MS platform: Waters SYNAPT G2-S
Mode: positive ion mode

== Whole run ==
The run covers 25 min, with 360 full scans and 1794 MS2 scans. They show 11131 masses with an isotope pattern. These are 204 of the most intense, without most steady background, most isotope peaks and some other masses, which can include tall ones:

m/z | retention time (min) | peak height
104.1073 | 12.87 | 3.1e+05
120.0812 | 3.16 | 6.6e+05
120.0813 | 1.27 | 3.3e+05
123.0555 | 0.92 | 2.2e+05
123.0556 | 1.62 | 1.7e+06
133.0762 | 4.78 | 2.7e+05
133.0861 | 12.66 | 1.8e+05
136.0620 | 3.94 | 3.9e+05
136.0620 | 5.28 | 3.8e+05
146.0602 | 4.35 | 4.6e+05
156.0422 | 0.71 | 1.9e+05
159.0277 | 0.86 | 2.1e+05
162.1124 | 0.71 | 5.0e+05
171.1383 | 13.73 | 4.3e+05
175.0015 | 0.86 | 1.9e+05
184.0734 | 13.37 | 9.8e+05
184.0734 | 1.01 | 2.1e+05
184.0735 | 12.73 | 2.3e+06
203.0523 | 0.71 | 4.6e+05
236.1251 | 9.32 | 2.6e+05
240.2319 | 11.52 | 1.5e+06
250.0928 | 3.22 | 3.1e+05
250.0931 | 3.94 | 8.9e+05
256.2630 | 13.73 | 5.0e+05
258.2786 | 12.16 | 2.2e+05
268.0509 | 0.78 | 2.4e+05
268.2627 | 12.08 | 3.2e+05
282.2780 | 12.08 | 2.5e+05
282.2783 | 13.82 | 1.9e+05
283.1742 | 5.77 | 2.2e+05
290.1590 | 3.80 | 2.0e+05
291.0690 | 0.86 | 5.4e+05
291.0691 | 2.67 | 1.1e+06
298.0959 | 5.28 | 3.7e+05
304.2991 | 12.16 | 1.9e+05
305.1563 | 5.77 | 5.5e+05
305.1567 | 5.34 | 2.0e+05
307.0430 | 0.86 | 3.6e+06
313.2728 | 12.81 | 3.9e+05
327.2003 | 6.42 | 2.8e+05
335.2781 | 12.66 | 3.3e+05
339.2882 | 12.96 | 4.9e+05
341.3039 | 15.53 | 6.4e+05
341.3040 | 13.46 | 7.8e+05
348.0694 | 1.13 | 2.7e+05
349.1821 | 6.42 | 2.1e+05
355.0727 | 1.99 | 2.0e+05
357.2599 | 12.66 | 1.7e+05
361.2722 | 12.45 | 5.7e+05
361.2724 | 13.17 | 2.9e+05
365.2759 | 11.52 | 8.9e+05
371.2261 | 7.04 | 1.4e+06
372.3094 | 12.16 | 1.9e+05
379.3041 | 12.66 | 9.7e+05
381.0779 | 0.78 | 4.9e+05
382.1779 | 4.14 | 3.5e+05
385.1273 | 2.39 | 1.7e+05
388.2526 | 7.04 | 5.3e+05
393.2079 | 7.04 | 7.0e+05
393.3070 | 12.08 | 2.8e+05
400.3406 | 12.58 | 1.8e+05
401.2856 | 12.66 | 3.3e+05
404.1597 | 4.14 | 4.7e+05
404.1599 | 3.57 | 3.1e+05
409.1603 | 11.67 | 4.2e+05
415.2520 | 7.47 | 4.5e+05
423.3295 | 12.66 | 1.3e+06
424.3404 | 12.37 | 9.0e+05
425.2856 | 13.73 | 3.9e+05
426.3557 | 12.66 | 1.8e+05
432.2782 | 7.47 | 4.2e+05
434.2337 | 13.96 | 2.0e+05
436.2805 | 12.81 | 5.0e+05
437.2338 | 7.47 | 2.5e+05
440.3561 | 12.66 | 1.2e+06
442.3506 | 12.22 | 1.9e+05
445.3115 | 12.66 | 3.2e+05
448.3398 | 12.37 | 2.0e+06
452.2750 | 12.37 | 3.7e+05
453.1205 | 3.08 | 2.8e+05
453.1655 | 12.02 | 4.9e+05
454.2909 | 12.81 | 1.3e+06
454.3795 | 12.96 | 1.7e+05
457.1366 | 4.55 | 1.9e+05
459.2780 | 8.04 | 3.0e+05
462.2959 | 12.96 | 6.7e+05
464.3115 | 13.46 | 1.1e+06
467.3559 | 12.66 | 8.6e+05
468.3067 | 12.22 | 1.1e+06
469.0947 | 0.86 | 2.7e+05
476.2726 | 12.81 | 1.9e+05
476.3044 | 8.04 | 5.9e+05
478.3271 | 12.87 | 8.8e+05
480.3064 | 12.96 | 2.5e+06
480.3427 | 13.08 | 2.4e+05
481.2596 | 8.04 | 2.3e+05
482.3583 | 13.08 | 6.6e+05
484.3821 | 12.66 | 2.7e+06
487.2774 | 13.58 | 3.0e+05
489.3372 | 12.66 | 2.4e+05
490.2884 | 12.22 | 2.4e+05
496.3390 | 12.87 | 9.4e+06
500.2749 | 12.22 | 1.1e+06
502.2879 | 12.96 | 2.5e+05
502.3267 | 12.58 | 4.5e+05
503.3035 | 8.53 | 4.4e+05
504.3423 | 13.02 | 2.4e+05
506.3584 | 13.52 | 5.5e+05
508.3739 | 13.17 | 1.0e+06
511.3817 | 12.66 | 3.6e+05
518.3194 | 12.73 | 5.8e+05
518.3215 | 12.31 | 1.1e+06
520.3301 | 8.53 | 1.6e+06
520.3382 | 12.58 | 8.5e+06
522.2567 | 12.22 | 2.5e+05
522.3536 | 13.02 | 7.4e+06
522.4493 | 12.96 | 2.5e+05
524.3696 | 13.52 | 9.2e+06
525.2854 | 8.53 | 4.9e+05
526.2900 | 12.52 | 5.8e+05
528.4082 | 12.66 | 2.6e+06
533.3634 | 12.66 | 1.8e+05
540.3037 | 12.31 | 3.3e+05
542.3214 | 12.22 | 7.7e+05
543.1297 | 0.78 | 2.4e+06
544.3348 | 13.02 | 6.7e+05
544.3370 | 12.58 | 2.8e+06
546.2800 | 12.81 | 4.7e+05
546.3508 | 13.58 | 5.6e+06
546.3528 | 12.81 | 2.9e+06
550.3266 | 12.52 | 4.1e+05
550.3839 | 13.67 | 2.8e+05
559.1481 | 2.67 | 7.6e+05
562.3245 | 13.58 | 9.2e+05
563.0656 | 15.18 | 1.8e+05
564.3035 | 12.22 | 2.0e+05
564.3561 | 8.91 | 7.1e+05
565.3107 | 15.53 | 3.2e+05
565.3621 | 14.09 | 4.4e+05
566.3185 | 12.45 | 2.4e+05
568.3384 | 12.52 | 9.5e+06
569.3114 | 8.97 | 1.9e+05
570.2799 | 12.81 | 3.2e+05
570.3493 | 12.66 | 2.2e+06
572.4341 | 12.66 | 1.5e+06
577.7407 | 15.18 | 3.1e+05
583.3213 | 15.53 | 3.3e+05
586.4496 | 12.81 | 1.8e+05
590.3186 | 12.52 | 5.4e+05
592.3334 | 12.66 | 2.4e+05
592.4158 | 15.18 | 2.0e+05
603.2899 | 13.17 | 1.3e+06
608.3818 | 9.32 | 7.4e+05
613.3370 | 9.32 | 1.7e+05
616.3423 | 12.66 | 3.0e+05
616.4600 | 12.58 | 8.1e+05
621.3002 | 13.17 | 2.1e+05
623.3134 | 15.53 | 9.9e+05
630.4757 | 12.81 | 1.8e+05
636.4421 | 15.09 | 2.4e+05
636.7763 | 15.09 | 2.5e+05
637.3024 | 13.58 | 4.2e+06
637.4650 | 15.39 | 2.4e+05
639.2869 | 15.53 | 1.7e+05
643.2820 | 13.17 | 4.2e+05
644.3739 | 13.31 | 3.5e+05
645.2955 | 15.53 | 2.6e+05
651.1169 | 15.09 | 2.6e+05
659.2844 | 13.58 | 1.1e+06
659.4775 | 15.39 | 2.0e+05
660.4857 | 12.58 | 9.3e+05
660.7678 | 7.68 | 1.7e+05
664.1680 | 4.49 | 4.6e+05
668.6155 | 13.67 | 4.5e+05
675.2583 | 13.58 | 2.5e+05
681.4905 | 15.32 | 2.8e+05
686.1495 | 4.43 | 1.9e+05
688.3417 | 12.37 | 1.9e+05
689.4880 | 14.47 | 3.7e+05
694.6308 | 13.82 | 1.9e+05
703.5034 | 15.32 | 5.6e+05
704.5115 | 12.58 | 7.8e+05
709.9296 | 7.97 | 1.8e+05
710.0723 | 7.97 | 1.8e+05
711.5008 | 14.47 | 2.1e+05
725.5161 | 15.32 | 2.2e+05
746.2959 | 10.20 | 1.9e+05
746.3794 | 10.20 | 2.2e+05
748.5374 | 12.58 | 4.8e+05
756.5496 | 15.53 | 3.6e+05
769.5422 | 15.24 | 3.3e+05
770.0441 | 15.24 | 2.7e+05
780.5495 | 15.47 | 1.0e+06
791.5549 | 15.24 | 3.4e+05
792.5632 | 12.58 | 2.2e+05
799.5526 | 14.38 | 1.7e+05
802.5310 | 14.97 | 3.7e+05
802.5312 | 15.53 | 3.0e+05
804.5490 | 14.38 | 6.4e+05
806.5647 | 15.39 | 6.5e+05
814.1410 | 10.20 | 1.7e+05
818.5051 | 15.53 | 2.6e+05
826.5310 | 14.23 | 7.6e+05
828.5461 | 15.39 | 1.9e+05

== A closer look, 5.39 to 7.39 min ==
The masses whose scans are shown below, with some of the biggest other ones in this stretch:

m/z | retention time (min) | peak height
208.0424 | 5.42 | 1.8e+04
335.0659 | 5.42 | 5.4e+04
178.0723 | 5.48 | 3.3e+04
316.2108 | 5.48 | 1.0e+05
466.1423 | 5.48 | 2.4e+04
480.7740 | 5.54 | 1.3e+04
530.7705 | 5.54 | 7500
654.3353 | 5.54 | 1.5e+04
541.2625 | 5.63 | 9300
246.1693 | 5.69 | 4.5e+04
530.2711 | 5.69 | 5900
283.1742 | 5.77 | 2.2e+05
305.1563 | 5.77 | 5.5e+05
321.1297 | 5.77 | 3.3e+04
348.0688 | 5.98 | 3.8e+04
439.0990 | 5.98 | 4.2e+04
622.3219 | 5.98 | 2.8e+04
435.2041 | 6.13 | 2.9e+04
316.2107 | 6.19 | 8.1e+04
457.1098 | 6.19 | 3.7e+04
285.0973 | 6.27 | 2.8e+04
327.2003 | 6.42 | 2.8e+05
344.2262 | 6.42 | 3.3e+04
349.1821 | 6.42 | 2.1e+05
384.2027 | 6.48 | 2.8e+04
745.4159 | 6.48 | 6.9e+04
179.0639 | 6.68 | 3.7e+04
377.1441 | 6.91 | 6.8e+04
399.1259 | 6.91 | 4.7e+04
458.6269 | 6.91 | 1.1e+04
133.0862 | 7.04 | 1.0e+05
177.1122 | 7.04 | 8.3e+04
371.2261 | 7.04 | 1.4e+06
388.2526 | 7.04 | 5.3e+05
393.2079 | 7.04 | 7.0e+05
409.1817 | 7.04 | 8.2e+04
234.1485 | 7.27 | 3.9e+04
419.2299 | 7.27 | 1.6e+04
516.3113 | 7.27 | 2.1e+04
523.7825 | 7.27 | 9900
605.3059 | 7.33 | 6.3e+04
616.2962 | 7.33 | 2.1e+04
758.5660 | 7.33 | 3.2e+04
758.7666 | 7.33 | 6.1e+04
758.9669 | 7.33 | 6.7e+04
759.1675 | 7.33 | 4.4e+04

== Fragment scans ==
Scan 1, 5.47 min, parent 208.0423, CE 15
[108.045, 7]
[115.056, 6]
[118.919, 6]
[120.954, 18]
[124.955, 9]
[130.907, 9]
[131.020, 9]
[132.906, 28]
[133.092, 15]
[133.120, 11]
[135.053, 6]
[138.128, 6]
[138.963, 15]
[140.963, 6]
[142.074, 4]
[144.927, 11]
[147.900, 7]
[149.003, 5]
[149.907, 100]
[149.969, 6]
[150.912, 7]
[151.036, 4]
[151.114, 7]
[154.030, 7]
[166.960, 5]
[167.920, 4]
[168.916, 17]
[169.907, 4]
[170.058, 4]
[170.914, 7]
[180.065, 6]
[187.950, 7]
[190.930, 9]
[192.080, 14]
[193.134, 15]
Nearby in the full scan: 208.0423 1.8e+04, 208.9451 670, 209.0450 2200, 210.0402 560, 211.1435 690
Fragments with one fitting formula: 108.045 C6H6NO+. Formula: undetermined. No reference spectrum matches.

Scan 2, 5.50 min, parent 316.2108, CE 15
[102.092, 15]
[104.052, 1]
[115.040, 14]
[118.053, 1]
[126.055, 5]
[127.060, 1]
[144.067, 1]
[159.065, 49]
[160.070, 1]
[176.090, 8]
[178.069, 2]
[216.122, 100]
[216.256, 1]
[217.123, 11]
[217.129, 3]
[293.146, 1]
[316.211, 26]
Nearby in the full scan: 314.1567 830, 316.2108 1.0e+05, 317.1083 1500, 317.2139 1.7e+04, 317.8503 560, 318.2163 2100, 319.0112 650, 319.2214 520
[M+H]+ of C16H29NO5; a weak lead is COC(=O)CCC(=O)OCCN1C(C)(C)CC(O)CC1(C)C or something close to it. Estimated probability 0.52.
Peak formulas, by exact mass:
- m/z 316.211 C16H30NO5+ (precursor)
- m/z 216.122 C10H18NO4+
- m/z 159.065 C7H11O4+
- m/z 126.055 C6H8NO2+
- m/z 115.040 C5H7O3+
- m/z 102.092 C5H12NO+
Structure candidates for C16H29NO5 [M+H]+, most likely first:
- COC(=O)CCC(=O)OCCN1C(C)(C)CC(O)CC1(C)C (0.50)
- C=C(CC(=O)OC)OOCCN1C(C)(C)CC(O)CC1(C)C (0.06)
- COC(=O)CCC(=O)OCCN1C(C)(C)CCC(O)C1(C)C (0.03)
- other (0.41)

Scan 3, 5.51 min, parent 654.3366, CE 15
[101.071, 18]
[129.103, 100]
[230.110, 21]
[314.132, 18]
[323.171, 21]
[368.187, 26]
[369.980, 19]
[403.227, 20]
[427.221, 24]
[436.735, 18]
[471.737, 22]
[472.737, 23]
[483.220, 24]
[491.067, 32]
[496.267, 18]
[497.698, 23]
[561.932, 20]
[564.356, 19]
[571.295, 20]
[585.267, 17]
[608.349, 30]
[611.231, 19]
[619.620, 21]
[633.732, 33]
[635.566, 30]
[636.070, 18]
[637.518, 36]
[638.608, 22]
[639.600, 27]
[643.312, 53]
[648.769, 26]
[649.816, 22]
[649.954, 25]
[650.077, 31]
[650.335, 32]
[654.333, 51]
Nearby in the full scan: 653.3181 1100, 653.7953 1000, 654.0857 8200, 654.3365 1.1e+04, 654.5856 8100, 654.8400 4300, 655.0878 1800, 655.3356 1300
Fragments with one fitting formula: 129.103 C6H13N2O+, 101.071 C4H9N2O+. Formula: undetermined. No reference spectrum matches. The spectrum may be mixed.

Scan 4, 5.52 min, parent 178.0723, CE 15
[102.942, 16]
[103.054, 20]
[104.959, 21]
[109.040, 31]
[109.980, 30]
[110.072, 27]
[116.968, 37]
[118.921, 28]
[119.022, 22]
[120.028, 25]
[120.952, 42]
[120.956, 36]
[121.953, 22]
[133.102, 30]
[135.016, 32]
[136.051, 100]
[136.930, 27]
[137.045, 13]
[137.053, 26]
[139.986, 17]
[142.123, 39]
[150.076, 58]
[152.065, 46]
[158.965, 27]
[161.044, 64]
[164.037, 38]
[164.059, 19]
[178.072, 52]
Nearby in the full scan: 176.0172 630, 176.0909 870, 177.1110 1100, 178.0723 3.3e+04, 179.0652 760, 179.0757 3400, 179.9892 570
Ion formula probably C7H8N5O+. A better scan would help confirm this. Some main peaks are unassigned, so the spectrum may be mixed.

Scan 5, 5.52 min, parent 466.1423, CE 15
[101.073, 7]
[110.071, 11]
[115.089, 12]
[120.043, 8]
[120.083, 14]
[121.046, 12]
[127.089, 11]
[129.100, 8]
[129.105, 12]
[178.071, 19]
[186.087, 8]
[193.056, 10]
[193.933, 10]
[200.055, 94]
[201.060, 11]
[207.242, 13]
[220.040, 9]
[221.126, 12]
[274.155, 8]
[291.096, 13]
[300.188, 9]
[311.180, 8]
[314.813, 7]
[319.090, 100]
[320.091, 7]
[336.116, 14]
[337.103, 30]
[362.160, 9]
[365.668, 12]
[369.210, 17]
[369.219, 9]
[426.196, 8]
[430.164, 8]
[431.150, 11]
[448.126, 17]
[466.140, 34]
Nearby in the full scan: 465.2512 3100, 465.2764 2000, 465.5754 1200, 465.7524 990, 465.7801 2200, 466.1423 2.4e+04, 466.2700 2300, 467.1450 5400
Ion C19H21N7NaO6+, likely [M+Na]+ of C19H21N7O6; structure open. Estimated probability 0.89. Class: Carboxylic acids and derivatives.
Peak formulas, by exact mass:
- m/z 466.140 C19H21N7NaO6+ (precursor)
- m/z 362.160 C18H21N5NaO2+
- m/z 337.103 C14H14N6NaO3+
- m/z 319.090 C13H16N2NaO6+
- m/z 274.155 C15H20N3O2+
- m/z 193.056 C4H9N4O5+
- m/z 186.087 C7H12N3O3+
- m/z 178.071 C6H12NO5+
- m/z 110.071 C5H8N3+
Structure candidates for C19H21N7O6 [M+Na]+, most likely first:
- Dihydrofolic acid, Nc1nc(=O)c2c([nH]1)NCC(CNc1ccc(C(=O)NC(CCC(=O)O)C(=O)O)cc1)=N2 (0.55)
- NC1NC(=O)c2nc(CNc3ccc(C(=O)NC(CCC(=O)O)C(=O)O)cc3)cnc2N1 (0.03)
- other (0.42)

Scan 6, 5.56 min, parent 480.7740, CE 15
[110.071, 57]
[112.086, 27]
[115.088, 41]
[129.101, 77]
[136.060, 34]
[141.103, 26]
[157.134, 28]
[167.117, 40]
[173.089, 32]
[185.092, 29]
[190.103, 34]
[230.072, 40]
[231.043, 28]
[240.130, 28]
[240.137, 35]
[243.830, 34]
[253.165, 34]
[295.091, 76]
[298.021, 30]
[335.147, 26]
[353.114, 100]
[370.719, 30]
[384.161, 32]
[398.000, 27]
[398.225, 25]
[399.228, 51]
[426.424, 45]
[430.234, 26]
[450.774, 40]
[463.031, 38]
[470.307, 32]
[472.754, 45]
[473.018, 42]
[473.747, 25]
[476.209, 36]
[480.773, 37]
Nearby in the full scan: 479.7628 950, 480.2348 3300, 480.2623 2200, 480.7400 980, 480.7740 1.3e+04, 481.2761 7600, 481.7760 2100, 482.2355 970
Fragments with one fitting formula: 157.134 C8H17N2O+, 141.103 C7H13N2O+, 110.071 C5H8N3+. Formula: undetermined. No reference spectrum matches. The spectrum may be mixed.

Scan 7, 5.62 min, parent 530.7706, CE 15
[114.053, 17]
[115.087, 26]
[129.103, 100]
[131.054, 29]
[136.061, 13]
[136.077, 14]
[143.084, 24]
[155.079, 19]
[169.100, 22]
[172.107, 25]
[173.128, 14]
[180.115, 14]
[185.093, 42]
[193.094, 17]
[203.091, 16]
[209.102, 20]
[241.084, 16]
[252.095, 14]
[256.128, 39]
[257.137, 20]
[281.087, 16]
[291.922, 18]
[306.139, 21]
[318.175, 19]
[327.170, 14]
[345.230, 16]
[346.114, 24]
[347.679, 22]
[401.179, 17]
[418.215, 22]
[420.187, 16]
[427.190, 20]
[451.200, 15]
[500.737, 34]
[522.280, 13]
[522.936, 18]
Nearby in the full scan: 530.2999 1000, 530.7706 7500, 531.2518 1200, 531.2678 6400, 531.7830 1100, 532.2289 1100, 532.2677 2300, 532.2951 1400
Fragments with one fitting formula: 129.103 C6H13N2O+, 115.087 C5H11N2O+. Formula: undetermined. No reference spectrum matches. The spectrum may be mixed.

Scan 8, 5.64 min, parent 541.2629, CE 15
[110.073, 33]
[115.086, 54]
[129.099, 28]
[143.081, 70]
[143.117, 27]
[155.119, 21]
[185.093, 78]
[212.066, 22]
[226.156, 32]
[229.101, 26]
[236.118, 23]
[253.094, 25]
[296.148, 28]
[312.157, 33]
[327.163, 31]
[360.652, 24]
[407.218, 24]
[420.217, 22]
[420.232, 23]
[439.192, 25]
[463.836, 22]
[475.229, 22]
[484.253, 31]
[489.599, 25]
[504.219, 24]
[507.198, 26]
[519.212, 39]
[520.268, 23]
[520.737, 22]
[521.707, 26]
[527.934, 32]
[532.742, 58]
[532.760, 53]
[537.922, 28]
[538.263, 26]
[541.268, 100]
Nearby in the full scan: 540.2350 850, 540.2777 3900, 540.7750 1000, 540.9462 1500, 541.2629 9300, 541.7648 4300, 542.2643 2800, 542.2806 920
Fragments with one fitting formula: 143.081 C6H11N2O2+, 115.086 C5H11N2O+. Formula: undetermined. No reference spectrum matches. The spectrum may be mixed.

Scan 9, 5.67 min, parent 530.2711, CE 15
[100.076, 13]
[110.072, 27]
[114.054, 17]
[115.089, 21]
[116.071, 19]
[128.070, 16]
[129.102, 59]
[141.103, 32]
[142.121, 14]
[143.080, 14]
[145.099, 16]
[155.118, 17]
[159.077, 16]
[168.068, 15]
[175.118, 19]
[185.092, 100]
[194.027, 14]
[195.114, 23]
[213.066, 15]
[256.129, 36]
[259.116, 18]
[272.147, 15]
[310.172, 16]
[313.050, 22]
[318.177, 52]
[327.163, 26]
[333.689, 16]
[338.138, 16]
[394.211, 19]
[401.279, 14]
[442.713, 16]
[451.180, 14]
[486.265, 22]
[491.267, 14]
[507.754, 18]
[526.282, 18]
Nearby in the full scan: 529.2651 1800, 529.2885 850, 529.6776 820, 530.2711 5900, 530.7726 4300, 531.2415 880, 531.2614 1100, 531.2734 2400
Fragments with one fitting formula: 155.118 C8H15N2O+, 141.103 C7H13N2O+, 116.071 C5H10NO2+, 100.076 C5H10NO+. Formula: undetermined. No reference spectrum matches. The spectrum may be mixed.

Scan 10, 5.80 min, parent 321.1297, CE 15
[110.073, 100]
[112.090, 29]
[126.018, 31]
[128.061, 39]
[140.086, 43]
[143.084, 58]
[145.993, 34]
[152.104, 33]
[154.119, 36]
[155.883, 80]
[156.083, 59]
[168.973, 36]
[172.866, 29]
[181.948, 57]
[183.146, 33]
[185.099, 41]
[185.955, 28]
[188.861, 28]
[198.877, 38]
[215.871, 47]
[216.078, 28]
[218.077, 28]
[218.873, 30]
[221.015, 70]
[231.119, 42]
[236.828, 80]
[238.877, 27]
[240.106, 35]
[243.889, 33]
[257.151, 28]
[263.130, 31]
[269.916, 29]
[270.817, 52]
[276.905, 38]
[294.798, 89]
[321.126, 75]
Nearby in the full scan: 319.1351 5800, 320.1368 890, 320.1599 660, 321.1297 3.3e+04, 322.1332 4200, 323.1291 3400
Fragments with one fitting formula: 126.018 C5H4NO3+. Formula: undetermined. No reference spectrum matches.

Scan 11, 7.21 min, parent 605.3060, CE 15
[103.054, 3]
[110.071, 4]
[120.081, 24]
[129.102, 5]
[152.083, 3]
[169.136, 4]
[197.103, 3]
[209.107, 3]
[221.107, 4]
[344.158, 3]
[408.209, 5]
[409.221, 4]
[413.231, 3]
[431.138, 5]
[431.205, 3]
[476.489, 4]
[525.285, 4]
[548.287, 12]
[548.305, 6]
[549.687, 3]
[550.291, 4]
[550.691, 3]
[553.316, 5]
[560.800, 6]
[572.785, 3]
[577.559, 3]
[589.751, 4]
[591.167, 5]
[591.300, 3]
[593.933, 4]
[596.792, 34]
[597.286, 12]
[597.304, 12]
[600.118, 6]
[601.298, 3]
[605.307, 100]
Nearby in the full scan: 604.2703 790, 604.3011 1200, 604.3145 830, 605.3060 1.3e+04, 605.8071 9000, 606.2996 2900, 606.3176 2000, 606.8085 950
Fragments with one fitting formula: 129.102 C6H13N2O+, 120.081 C8H10N+, 110.071 C5H8N3+, 103.054 C8H7+. Formula: undetermined. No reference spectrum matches. The spectrum may be mixed.

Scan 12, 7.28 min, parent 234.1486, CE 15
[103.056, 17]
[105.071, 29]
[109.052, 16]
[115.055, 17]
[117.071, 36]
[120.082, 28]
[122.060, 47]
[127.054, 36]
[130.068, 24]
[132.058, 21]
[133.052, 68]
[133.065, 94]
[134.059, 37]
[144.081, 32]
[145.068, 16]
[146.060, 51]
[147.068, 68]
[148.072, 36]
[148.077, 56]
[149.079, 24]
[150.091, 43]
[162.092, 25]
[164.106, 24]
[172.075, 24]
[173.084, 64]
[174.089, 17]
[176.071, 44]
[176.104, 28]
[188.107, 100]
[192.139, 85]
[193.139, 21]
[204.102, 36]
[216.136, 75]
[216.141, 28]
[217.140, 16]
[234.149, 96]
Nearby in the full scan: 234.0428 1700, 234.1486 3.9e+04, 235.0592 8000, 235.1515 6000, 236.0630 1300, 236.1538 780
Ion formula C14H20NO2+; adduct and structure open. Estimated probability 0.92.
Peak formulas, by exact mass:
- m/z 234.149 C14H20NO2+ (precursor)
- m/z 204.102 C12H14NO2+ (C2H6 lost)
- m/z 192.139 C12H18NO+ (C2H2O lost)
- m/z 188.107 C12H14NO+ (C2H6O lost)
- m/z 176.071 C10H10NO2+ (C4H10 lost)
- m/z 173.084 C11H11NO+•
- m/z 172.075 C11H10NO+
- m/z 162.092 C10H12NO+ (C4H8O lost)
- m/z 150.091 C9H12NO+ (C5H8O lost)
- m/z 147.068 C9H9NO+•
- m/z 146.060 C9H8NO+ (C5H12O lost)
- m/z 144.081 C10H10N+ (C4H10O2 lost)
- m/z 134.059 C8H8NO+
- m/z 133.065 C9H9O+
- m/z 133.052 C8H7NO+•
- m/z 127.054 C10H7+
- m/z 122.060 C7H8NO+
- m/z 117.071 C9H9+
- m/z 115.055 C9H7+
- m/z 109.052 C6H7NO+•
- m/z 105.071 C8H9+

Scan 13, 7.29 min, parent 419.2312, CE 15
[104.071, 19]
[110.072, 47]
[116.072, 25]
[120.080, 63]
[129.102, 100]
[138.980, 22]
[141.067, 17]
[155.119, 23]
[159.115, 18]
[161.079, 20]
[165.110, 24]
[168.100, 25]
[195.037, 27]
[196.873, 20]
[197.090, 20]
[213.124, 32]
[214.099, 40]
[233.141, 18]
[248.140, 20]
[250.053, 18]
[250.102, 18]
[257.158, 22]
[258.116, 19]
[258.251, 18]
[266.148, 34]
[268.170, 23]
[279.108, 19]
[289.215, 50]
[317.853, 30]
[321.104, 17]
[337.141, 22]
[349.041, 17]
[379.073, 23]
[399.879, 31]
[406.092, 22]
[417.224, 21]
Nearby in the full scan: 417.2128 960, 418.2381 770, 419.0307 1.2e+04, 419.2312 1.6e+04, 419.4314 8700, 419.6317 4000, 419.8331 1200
Fragments with one fitting formula: 104.071 C4H10NO2+. Formula: undetermined. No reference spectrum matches. The spectrum may be mixed.

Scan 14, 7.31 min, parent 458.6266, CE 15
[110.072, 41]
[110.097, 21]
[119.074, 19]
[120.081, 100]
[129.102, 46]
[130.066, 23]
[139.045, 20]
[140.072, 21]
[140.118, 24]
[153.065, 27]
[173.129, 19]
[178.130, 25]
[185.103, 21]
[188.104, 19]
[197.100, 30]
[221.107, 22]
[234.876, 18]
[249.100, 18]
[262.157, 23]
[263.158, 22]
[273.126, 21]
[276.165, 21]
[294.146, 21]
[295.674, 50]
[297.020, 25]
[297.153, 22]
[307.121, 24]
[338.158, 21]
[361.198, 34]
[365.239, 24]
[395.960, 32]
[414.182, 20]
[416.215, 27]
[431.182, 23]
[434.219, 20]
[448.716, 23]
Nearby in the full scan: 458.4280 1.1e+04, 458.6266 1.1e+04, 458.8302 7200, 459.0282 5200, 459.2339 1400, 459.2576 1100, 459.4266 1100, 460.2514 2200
Fragments with one fitting formula: 140.118 C7H14N3+, 130.066 C9H8N+, 120.081 C8H10N+, 110.097 C7H12N+. Formula: undetermined. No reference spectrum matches. The spectrum may be mixed.

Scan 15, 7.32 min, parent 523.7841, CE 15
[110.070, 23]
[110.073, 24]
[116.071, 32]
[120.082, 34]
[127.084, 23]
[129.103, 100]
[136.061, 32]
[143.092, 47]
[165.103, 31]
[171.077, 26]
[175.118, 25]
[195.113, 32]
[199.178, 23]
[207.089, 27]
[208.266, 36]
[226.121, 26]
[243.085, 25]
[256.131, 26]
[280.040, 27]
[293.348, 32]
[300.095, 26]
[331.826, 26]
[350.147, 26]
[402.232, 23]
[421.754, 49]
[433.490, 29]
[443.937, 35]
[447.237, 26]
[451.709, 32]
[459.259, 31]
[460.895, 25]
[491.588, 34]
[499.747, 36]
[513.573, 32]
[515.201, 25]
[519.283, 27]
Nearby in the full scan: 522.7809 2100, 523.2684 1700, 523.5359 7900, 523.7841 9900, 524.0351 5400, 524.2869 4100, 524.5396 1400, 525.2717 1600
Fragments with one fitting formula: 143.092 C5H11N4O+, 129.103 C6H13N2O+, 120.082 C8H10N+, 116.071 C5H10NO2+. Formula: undetermined. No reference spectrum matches. The spectrum may be mixed.

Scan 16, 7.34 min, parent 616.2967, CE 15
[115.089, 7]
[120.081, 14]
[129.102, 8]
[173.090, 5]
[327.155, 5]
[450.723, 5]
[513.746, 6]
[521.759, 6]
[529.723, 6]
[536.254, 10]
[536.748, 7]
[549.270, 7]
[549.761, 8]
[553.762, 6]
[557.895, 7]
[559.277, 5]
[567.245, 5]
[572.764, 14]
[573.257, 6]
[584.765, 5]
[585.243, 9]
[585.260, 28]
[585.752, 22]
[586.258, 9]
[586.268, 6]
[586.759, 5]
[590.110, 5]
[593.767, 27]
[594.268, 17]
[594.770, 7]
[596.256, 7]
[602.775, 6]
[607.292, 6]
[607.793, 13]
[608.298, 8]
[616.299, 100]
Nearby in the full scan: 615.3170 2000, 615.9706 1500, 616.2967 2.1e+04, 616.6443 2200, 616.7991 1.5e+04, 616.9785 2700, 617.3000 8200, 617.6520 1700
Precursor loses CH5N to 585.260. Fragments with one fitting formula: 120.081 C8H10N+. Formula: undetermined. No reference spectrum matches. The spectrum may be mixed.

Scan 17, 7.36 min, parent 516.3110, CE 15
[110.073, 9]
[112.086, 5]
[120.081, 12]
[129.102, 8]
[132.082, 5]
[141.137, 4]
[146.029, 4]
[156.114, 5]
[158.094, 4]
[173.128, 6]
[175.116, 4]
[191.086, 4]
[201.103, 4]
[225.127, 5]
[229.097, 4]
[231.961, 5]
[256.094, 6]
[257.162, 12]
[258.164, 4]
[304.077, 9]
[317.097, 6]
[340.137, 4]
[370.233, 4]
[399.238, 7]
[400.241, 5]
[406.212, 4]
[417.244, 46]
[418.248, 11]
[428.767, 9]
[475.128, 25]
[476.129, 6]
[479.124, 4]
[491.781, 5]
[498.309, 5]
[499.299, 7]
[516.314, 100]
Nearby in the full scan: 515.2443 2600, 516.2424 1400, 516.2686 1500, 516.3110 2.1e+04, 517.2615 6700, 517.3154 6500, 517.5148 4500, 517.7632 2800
Ion C22H42N7O7+, likely [M+H]+ of C22H41N7O7; structure open. A better scan would help confirm this. Estimated probability 0.83. The spectrum may be mixed.
Peak formulas, by exact mass:
- m/z 516.314 C22H42N7O7+ (precursor)
- m/z 417.244 C17H33N6O6+ (C5H9NO lost)
- m/z 400.241 C17H32N6O5+•
- m/z 317.097 C10H15N5O7+•
- m/z 304.077 C8H12N6O7+•
- m/z 229.097 C13H13N2O2+
- m/z 225.127 C16H17O+
- m/z 201.103 C12H13N2O+
- m/z 191.086 C15H11+
- m/z 173.128 C8H17N2O2+
- m/z 129.102 C6H13N2O+
- m/z 120.081 C8H10N+

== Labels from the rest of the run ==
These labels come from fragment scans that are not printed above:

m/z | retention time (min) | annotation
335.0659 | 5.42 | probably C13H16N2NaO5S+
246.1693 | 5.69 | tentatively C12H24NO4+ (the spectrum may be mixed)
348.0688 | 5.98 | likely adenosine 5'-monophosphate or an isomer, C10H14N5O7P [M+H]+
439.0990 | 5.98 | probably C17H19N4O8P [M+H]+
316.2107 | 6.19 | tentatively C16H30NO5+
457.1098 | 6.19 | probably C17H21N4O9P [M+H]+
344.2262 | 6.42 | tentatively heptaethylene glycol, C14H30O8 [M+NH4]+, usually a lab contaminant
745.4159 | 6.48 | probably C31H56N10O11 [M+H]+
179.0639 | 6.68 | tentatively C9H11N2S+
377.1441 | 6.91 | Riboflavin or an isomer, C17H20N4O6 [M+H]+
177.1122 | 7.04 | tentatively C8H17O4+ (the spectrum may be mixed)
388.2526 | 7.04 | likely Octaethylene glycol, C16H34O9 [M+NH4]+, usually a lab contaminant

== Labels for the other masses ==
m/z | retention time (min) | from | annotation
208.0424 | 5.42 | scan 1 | unknown
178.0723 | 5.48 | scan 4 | tentatively C7H8N5O+ (the spectrum may be mixed)
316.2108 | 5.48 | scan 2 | tentatively COC(=O)CCC(=O)OCCN1C(C)(C)CC(O)CC1(C)C or an isomer, C16H29NO5 [M+H]+, usually a lab contaminant
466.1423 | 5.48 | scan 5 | probably C19H21N7O6 [M+Na]+
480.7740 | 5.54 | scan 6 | unknown
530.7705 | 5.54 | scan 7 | unknown
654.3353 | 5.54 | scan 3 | unknown
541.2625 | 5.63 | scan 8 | unknown
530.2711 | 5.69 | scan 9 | unknown
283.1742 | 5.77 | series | likely a PEG-type polymer or detergent, one of a series 44.026 Da apart in neutral mass
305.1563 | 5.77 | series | likely a PEG-type polymer or detergent, one of a series 44.026 Da apart in neutral mass
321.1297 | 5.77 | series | likely a PEG-type polymer or detergent, one of a series 44.026 Da apart in neutral mass
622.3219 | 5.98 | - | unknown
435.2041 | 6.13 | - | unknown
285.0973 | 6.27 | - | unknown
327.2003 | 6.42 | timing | probably [M+H]+ of the molecule that gives 344.2262 (tentatively heptaethylene glycol), usually a lab contaminant
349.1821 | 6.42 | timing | probably [M+Na]+ of the molecule that gives 344.2262 (tentatively heptaethylene glycol), usually a lab contaminant
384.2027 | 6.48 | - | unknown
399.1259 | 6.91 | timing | probably [M+Na]+ of the molecule that gives 377.1441 (Riboflavin or an isomer)
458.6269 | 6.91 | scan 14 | unknown
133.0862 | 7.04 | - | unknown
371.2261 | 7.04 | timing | probably [M+H]+ of the molecule that gives 388.2526 (likely Octaethylene glycol), usually a lab contaminant
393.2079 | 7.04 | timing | probably [M+Na]+ of the molecule that gives 388.2526 (likely Octaethylene glycol), usually a lab contaminant
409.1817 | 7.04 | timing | probably [M+K]+ of the molecule that gives 388.2526 (likely Octaethylene glycol), usually a lab contaminant
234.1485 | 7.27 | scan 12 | C14H20NO2+
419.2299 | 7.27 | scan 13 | unknown
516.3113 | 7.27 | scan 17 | probably C22H41N7O7 [M+H]+ (the spectrum may be mixed)
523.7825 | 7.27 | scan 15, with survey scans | probably an isotope peak of 521.7808
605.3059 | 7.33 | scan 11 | unknown
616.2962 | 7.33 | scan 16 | unknown
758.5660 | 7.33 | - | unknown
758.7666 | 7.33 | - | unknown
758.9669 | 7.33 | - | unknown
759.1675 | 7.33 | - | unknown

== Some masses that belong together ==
- At 6.42 min, 3 masses probably come from one molecule, tentatively heptaethylene glycol (C14H30O8), usually a lab contaminant: 344.2262 [M+NH4]+, 327.2003 [M+H]+ and 349.1821 [M+Na]+.
- At 6.91 min, 2 masses probably come from one molecule, Riboflavin or an isomer (C17H20N4O6): 377.1441 [M+H]+ and 399.1259 [M+Na]+.
- At 7.04 min, 4 masses probably come from one molecule, likely Octaethylene glycol (C16H34O9), usually a lab contaminant: 388.2526 [M+NH4]+, 371.2261 [M+H]+, 393.2079 [M+Na]+ and 409.1817 [M+K]+.